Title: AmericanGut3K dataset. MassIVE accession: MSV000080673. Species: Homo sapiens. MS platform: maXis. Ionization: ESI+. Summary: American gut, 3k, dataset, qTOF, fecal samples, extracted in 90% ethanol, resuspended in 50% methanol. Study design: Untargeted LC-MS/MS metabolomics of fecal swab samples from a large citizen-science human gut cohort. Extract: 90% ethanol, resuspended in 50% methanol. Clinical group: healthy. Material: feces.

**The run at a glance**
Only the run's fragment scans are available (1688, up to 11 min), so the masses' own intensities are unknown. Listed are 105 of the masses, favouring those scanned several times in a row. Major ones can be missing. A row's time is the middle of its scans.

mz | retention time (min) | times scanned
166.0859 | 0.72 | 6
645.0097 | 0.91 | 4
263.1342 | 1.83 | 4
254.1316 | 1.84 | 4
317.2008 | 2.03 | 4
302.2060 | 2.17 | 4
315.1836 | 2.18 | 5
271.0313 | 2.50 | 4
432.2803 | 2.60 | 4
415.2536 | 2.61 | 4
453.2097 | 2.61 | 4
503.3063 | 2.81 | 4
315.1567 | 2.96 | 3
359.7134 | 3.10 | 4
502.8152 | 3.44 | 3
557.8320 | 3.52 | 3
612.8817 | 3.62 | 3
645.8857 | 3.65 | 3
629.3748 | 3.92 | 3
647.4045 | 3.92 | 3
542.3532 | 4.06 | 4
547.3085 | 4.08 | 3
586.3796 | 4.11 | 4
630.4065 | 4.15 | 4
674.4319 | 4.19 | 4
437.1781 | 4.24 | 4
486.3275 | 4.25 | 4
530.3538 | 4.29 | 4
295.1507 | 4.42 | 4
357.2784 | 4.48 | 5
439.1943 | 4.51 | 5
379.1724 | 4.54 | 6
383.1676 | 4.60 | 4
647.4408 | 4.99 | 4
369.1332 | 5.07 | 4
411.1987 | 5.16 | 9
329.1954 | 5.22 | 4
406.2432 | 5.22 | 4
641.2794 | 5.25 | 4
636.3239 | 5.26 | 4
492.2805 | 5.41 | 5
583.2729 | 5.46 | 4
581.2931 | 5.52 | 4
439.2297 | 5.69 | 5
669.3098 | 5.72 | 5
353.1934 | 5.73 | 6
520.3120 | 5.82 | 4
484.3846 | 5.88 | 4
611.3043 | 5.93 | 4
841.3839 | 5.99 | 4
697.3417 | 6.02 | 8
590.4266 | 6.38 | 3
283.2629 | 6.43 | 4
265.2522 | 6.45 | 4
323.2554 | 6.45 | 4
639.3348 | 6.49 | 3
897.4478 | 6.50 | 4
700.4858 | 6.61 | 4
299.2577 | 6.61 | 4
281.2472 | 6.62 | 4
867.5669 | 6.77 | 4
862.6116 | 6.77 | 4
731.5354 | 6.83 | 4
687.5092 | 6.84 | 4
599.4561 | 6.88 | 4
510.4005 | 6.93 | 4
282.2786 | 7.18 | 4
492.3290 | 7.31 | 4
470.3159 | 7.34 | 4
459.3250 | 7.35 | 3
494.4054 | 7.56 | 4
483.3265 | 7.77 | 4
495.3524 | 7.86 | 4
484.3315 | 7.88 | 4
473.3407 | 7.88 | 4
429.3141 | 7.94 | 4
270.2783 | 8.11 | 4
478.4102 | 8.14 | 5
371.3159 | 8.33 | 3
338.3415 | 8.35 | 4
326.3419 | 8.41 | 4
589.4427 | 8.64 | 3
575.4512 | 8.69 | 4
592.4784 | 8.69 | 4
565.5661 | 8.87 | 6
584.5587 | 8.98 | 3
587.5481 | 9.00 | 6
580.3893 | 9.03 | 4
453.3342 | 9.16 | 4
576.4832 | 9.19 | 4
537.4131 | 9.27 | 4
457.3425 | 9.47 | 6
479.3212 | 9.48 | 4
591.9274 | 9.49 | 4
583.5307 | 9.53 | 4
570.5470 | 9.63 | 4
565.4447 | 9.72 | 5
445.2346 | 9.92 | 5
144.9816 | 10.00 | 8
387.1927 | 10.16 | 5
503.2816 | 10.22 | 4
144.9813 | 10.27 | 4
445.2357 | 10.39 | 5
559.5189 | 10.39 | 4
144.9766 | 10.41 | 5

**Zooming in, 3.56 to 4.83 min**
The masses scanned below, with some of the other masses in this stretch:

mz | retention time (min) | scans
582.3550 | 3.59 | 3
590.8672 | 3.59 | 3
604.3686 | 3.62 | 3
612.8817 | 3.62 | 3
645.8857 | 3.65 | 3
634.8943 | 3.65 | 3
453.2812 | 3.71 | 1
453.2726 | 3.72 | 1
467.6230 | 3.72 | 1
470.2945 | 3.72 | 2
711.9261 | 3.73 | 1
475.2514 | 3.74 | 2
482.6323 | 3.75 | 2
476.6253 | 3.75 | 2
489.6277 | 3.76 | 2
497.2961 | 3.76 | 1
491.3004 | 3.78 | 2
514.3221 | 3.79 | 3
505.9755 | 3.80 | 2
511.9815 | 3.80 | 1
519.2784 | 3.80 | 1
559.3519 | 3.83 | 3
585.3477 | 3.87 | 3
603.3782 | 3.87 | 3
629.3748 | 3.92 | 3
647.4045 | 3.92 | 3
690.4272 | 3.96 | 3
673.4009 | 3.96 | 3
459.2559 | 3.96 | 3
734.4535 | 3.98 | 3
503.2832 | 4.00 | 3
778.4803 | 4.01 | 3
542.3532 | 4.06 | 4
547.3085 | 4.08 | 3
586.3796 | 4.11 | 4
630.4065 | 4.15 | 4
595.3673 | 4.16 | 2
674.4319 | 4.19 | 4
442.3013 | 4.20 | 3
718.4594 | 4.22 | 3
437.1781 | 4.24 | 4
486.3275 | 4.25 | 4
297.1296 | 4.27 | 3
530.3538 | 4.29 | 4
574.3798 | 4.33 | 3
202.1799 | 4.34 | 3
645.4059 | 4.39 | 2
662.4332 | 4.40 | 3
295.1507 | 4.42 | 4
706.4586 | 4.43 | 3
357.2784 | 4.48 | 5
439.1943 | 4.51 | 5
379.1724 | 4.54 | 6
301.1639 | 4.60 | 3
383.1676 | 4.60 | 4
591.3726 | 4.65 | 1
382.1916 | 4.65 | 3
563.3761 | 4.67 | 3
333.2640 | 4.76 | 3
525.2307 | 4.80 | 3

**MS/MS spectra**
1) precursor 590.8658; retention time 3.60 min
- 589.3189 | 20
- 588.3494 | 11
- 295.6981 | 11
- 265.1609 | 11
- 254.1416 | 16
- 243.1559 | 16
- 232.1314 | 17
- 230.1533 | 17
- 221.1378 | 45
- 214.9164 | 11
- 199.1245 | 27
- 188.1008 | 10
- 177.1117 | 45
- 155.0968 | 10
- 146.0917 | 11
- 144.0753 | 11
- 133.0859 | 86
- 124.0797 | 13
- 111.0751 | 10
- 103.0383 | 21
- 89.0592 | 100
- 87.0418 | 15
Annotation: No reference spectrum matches. No formula scored well. Low-mass fragments fit 146.0917 C5H12N3O2+, 133.0859 C6H13O3+, 103.0383 C4H7O3+, 89.0592 C4H9O2+. Often a marker: 133.0859 (polyethylene glycol unit), 89.0592 (polyethylene glycol unit); isomers are possible.

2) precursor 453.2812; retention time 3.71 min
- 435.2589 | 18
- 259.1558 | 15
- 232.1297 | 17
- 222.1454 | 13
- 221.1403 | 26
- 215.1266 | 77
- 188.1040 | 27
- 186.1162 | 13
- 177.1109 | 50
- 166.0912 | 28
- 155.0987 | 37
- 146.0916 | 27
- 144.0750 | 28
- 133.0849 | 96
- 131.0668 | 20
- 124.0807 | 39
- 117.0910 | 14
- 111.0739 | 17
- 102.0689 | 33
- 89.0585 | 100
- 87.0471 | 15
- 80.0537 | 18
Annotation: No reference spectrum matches. No formula scored well. Low-mass fragments fit 146.0916 C5H12N3O2+, 89.0585 C4H9O2+. Often a marker: 89.0585 (polyethylene glycol unit); isomers are possible.

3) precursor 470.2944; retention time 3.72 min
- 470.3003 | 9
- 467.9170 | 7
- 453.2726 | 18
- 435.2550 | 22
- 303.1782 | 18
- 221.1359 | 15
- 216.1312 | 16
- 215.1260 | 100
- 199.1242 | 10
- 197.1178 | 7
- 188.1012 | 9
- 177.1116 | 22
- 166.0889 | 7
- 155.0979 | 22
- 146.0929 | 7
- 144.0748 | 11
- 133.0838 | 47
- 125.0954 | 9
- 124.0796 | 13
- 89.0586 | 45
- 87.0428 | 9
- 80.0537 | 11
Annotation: Composition C21H44NO10+; not identified further. A better scan would help confirm this.

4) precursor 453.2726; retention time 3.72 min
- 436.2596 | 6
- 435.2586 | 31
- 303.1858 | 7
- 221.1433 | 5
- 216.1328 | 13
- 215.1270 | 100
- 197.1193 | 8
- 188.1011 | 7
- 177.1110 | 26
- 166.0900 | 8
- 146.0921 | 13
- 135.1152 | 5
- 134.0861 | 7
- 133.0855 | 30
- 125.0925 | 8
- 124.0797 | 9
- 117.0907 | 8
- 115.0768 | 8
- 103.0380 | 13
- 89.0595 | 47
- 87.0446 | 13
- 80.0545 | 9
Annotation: C21H41O10+; most likely C21H40O10 as [M+H]+. No structure assigned. (p = 0.80).
Possible structures for C21H40O10 [M+H]+ (probability): O=C(O)CCCCCCCC(=O)OCCOCCOCCOCCOCCOCCO (in silico): 0.20; other: 0.80
Annotated peaks: m/z 435.2586 C21H39O9+ loss of H2O; m/z 215.1270 C11H19O4+; m/z 133.0855 C6H13O3+; m/z 117.0907 C6H13O2+; m/z 103.0380 C4H7O3+; m/z 89.0595 C4H9O2+; m/z 87.0446 C4H7O2+

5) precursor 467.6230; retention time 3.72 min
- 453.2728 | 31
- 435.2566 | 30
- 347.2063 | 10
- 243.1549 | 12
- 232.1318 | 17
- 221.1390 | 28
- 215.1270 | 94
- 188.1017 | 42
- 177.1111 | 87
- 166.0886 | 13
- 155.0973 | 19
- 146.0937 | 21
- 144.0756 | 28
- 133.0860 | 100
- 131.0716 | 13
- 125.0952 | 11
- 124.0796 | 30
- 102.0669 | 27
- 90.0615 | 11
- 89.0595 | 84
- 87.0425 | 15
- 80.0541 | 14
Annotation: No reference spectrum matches. No formula scored well. Low-mass fragments fit 144.0756 C5H10N3O2+, 133.0860 C6H13O3+, 89.0595 C4H9O2+. Often a marker: 133.0860 (polyethylene glycol unit), 89.0595 (polyethylene glycol unit); isomers are possible.

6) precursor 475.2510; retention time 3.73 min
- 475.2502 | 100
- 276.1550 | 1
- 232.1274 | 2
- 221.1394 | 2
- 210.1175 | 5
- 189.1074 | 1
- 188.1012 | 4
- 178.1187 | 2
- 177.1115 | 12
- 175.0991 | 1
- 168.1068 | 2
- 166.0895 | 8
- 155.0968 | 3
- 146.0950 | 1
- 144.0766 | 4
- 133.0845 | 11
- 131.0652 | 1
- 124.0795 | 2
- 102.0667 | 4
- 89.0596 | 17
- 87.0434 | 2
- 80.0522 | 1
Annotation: Elutes with scan 4, and the two masses fit one molecule, C21H40O10, as [M+H]+ there and [M+Na]+ here. That would make the ion C21H40NaO10+.

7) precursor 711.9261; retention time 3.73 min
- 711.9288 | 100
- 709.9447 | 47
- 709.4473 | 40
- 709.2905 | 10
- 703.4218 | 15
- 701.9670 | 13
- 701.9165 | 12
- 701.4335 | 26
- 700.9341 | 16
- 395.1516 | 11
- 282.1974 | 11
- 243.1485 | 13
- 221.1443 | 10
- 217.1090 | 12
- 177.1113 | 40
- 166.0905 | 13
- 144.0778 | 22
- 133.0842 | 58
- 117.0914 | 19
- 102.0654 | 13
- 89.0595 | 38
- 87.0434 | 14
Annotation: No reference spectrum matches. No formula scored well. Low-mass fragments fit 117.0914 C6H13O2+, 102.0654 C3H8N3O+, 89.0595 C4H9O2+, 87.0434 C4H7O2+. Often a marker: 89.0595 (polyethylene glycol unit); isomers are possible.

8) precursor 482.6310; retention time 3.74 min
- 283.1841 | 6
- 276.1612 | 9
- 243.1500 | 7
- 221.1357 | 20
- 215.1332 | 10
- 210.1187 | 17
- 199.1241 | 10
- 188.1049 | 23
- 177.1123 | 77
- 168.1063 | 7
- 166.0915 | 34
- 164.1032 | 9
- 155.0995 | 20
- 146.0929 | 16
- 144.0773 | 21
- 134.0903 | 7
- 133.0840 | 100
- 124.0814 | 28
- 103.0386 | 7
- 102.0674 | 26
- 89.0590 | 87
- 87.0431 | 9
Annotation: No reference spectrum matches. No formula scored well. Low-mass fragments fit 103.0386 C4H7O3+, 89.0590 C4H9O2+, 87.0431 C4H7O2+. Often a marker: 89.0590 (polyethylene glycol unit); isomers are possible.

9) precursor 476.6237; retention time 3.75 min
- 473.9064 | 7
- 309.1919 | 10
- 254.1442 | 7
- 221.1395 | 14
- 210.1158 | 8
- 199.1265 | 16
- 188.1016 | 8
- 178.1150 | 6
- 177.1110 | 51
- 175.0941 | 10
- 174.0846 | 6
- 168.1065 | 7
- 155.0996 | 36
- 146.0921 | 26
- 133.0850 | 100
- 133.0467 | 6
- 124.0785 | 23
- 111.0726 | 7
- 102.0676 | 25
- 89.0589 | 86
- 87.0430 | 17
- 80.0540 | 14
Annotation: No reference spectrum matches. No formula scored well. Low-mass fragments fit 89.0589 C4H9O2+, 87.0430 C4H7O2+. Often a marker: 89.0589 (polyethylene glycol unit); isomers are possible.

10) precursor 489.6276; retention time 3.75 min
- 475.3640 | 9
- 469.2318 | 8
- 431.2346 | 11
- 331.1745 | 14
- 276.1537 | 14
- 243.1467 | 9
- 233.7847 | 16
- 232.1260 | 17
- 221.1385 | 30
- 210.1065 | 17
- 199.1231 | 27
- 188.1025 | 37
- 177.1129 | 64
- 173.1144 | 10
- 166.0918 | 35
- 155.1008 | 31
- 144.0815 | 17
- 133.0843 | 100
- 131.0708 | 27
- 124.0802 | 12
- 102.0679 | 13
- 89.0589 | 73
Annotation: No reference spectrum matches. No formula scored well. Low-mass fragments fit 144.0815 C10H10N+, 131.0708 C6H11O3+, 89.0589 C4H9O2+. Often a marker: 89.0589 (polyethylene glycol unit); isomers are possible.

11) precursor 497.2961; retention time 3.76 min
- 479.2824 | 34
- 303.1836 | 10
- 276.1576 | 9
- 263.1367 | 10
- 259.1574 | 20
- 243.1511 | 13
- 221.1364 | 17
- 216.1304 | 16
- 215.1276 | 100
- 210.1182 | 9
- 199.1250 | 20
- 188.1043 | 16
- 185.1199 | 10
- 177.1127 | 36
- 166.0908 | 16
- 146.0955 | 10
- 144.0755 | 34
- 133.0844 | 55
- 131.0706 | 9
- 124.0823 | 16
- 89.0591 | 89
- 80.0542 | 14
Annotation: Best ion formula, uncertain: C23H45O11+. (p = 0.64).
Possible structures for C23H44O11 [M+H]+ (probability): C#CCOCCOCCOCCOCCOCCOCCOCCOCCOCCOCCO: 0.36; CC(C)=CC(=O)OCCOCCOCCOCCOCCOCCOCCOCCOCCO: 0.04; other: 0.60
Annotated peaks: m/z 479.2824 C23H43O10+ loss of H2O; m/z 221.1364 C10H21O5+; m/z 215.1276 C11H19O4+; m/z 131.0706 C6H11O3+; m/z 89.0591 C4H9O2+

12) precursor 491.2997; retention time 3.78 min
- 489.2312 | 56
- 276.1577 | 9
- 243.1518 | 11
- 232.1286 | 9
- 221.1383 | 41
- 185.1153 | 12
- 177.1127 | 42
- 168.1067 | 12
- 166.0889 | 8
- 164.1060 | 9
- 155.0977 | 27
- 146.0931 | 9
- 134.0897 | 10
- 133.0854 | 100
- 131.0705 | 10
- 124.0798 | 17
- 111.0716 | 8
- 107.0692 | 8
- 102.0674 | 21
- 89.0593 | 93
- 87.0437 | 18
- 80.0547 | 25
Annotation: Best ion formula, uncertain: C28H43O7+. A better scan would help confirm this. (p = 0.76).
Annotated peaks: m/z 131.0705 C6H11O3+; m/z 107.0692 C4H11O3+; m/z 87.0437 C4H7O2+

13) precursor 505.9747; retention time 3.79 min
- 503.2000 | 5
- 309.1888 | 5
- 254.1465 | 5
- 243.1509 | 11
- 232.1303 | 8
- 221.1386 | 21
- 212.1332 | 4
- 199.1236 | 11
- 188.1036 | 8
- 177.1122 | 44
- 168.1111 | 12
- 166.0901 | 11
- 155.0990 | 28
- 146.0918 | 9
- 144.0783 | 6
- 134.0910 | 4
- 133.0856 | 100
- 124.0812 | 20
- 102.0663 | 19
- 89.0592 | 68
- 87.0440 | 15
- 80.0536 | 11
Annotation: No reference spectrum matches. No formula scored well. Low-mass fragments fit 146.0918 C5H12N3O2+, 89.0592 C4H9O2+, 87.0440 C4H7O2+. Often a marker: 89.0592 (polyethylene glycol unit); isomers are possible.

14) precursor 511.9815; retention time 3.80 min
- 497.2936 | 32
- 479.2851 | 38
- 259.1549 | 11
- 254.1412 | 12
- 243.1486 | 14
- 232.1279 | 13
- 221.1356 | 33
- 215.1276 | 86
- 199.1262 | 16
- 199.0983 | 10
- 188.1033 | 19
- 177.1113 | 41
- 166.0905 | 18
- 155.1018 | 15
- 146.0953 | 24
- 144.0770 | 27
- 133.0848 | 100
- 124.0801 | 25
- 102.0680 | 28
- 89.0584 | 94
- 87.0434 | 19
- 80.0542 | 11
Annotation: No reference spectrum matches. No formula scored well. Low-mass fragments fit 146.0953 C10H12N+, 87.0434 C4H7O2+.

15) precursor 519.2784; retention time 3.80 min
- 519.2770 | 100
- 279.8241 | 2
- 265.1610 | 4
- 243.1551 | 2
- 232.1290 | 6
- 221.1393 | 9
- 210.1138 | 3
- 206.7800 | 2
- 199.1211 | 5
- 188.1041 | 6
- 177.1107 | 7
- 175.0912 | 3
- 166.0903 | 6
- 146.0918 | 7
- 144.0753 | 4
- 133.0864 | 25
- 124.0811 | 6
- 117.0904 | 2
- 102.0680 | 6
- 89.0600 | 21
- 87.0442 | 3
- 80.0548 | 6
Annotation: C25H43O11+; most likely C25H42O11 as [M+H]+. No structure assigned. A better scan would help confirm this. (p = 0.71).
Possible structures for C25H42O11 [M+H]+ (probability): O=Cc1ccc(OCCOCCOCCOCCOCCOCCOCCOCCOCCO)cc1: 0.17; other: 0.83
Annotated peaks: m/z 519.2770 C25H43O11+ (precursor); m/z 133.0864 C6H13O3+; m/z 117.0904 C6H13O2+; m/z 89.0600 C4H9O2+; m/z 87.0442 C4H7O2+

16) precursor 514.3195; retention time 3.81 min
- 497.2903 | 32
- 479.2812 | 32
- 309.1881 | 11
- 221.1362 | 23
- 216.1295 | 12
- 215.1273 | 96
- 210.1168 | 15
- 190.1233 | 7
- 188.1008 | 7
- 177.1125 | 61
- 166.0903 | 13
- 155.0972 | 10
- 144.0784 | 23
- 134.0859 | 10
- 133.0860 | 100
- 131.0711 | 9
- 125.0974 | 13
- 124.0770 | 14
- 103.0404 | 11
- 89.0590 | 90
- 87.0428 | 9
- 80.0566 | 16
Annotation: C23H48NO11+; most likely C23H44O11 as [M+NH4]+. No structure assigned. (p = 0.89).
Possible structures for C23H44O11 [M+NH4]+ (probability): O=C(O)CCCCCCCC(=O)OCCOCCOCCOCCOCCOCCOCCO (in silico): 0.18; other: 0.82
Annotated peaks: m/z 479.2812 C23H43O10+ loss of H2O + NH3; m/z 215.1273 C11H19O4+; m/z 190.1233 C12H16NO+; m/z 133.0860 C6H13O3+; m/z 89.0590 C4H9O2+; m/z 87.0428 C4H7O2+

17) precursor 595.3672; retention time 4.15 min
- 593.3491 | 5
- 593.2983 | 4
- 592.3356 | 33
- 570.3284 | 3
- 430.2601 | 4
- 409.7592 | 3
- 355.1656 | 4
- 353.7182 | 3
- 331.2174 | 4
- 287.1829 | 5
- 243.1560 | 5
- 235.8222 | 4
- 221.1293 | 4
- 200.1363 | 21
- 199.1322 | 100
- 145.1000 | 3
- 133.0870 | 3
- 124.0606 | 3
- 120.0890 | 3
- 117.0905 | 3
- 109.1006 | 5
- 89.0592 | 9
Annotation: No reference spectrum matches. No formula scored well. Low-mass fragments fit 109.1006 C8H13+, 89.0592 C4H9O2+.

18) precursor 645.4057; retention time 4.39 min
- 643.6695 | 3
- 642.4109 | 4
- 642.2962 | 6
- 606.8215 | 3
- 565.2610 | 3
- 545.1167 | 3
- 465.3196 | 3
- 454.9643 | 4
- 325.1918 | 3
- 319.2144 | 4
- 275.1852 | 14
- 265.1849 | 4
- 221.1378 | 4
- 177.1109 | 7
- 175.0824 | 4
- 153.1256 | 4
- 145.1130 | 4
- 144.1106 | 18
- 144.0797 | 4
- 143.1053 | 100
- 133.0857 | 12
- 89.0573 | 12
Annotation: Composition C30H61O14+; not identified further. (p = 0.97).
Annotated peaks: m/z 275.1852 C14H27O5+; m/z 221.1378 C10H21O5+; m/z 143.1053 C8H15O2+; m/z 133.0857 C6H13O3+

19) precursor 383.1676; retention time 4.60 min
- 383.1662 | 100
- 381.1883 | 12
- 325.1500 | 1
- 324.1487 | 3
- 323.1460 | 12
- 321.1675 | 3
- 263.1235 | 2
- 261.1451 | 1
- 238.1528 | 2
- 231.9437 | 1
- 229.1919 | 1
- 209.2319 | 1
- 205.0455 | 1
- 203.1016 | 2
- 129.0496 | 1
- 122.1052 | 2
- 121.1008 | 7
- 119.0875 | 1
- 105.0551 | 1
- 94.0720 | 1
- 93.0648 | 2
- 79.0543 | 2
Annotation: C17H28NaO8+; most likely C17H28O8 as [M+Na]+. No structure assigned. (p = 0.94). Class: Carboxylic acids and derivatives.
Annotated peaks: m/z 383.1662 C17H28NaO8+ (precursor); m/z 323.1460 C15H24NaO6+ loss of C2H4O2; m/z 321.1675 C16H26NaO5+ loss of CH2O3; m/z 263.1235 C13H20NaO4+ loss of C4H8O4; m/z 261.1451 C14H22NaO3+ loss of C3H6O5; m/z 205.0455 C9H10NaO4+ loss of C8H18O4; m/z 121.1008 C9H13+; m/z 105.0551 C4H9O3+; m/z 79.0543 C6H7+

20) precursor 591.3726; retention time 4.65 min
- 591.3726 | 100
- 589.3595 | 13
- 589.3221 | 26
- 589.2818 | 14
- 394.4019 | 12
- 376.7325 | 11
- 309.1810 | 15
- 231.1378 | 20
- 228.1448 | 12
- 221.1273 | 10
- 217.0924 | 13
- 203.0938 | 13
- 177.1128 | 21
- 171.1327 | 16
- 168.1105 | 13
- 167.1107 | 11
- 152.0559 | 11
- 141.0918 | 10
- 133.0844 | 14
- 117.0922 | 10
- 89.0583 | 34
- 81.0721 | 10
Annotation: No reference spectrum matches. No formula scored well.

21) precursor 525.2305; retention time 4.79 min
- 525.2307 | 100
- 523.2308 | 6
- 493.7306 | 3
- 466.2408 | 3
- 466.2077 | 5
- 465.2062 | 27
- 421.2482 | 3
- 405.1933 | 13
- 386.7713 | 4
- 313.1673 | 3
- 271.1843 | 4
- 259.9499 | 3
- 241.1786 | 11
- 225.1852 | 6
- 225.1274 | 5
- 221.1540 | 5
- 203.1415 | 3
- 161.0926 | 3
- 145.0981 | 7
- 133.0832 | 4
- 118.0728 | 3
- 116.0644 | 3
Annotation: Composition C24H38NaO11+; not identified further. (p = 0.91).
Annotated peaks: m/z 525.2307 C24H38NaO11+ (precursor); m/z 465.2062 C22H34NaO9+ loss of C2H4O2; m/z 241.1786 C14H25O3+; m/z 225.1852 C14H25O2+; m/z 225.1274 C16H17O+; m/z 221.1540 C14H21O2+; m/z 161.0926 C9H14NaO+

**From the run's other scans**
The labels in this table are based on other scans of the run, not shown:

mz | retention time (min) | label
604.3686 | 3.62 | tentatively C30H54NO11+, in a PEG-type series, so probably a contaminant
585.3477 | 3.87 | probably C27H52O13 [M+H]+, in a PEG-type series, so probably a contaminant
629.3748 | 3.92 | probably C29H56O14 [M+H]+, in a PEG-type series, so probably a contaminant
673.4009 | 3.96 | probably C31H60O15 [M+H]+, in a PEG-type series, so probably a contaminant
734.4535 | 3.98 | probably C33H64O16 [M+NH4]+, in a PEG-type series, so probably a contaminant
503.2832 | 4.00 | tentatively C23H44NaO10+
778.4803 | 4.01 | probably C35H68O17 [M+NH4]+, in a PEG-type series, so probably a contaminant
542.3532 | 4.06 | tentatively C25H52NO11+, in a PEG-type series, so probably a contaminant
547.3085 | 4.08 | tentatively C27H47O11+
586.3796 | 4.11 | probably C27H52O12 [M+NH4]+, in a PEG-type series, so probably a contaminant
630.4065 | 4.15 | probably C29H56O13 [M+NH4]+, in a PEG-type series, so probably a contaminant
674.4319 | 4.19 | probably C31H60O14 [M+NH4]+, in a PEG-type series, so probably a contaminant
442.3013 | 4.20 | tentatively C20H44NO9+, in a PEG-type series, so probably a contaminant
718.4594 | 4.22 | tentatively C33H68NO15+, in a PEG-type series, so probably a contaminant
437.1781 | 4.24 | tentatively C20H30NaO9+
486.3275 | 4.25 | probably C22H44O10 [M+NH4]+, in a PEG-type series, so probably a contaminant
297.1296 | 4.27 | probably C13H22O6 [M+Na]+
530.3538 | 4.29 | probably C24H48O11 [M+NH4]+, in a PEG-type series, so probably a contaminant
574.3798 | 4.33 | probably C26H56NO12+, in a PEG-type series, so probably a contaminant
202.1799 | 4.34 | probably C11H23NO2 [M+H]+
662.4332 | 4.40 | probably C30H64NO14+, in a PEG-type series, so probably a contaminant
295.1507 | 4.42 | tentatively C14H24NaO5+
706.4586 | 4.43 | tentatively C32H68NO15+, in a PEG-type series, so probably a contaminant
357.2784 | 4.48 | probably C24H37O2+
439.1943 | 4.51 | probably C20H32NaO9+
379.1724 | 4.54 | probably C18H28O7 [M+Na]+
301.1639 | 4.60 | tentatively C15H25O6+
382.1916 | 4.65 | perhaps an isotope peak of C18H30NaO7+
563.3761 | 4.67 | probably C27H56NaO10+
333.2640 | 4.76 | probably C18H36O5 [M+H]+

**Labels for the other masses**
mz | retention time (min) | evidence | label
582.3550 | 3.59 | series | likely a PEG-type polymer or detergent, in a series with steps of C2H4O
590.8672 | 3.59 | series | likely a PEG-type polymer or detergent, in a series with steps of C2H4O
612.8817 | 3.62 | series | likely a PEG-type polymer or detergent, in a series with steps of C2H4O
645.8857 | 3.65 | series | likely a PEG-type polymer or detergent, in a series with steps of C2H4O
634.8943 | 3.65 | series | likely a PEG-type polymer or detergent, in a series with steps of C2H4O
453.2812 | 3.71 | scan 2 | not assigned
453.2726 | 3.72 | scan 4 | probably C21H40O10 [M+H]+, in a PEG-type series, so probably a contaminant
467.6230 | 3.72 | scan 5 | not assigned
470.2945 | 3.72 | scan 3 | probably C21H44NO10+
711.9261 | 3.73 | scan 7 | not assigned
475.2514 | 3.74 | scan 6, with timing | probably [M+Na]+ of the molecule that gives 453.2726 (C21H40O10), in a PEG-type series, so probably a contaminant
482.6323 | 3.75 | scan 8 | not assigned
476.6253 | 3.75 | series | likely a PEG-type polymer or detergent, in a series with steps of C2H4O
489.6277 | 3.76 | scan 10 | not assigned
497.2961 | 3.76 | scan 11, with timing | probably [M+H]+ of the molecule that gives 514.3221 (C23H44O11)
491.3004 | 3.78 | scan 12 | tentatively C28H43O7+, in a PEG-type series, so probably a contaminant
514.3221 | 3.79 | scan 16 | probably C23H44O11 [M+NH4]+
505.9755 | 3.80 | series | likely a PEG-type polymer or detergent, in a series with steps of C2H4O
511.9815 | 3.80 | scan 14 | not assigned
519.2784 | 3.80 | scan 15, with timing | probably C25H42O11 [M+H]+, though it may just be [M+Na]+ of the molecule that gives 514.3221 (C23H44O11)
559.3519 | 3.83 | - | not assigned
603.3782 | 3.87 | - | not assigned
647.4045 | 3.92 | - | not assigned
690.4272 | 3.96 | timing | probably [M+NH4]+ of the molecule that gives 673.4009 (C31H60O15), in a PEG-type series, so probably a contaminant
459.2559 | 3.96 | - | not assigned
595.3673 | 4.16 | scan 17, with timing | probably [M+H-H2O]+ of the molecule that gives 630.4065 (C29H56O13), in a PEG-type series, so probably a contaminant
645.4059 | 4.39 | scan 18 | C30H61O14+, in a PEG-type series, so probably a contaminant
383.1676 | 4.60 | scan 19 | probably C17H28O8 [M+Na]+
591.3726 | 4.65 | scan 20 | not assigned
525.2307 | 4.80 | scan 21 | C24H38NaO11+

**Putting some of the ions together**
- At 3.72 min, 2 masses probably come from one molecule, C21H40O10, in a PEG-type series, so probably a contaminant: 453.2726 [M+H]+ and 475.2514 [M+Na]+.
- At 3.79 min, 2 masses probably come from one molecule, C23H44O11: 514.3221 [M+NH4]+ and 497.2961 [M+H]+.
- At 3.96 min, 2 masses probably come from one molecule, C31H60O15, in a PEG-type series, so probably a contaminant: 673.4009 [M+H]+ and 690.4272 [M+NH4]+.
- At 4.15 min, 2 masses probably come from one molecule, C29H56O13, in a PEG-type series, so probably a contaminant: 630.4065 [M+NH4]+ and 595.3673 [M+H-H2O]+.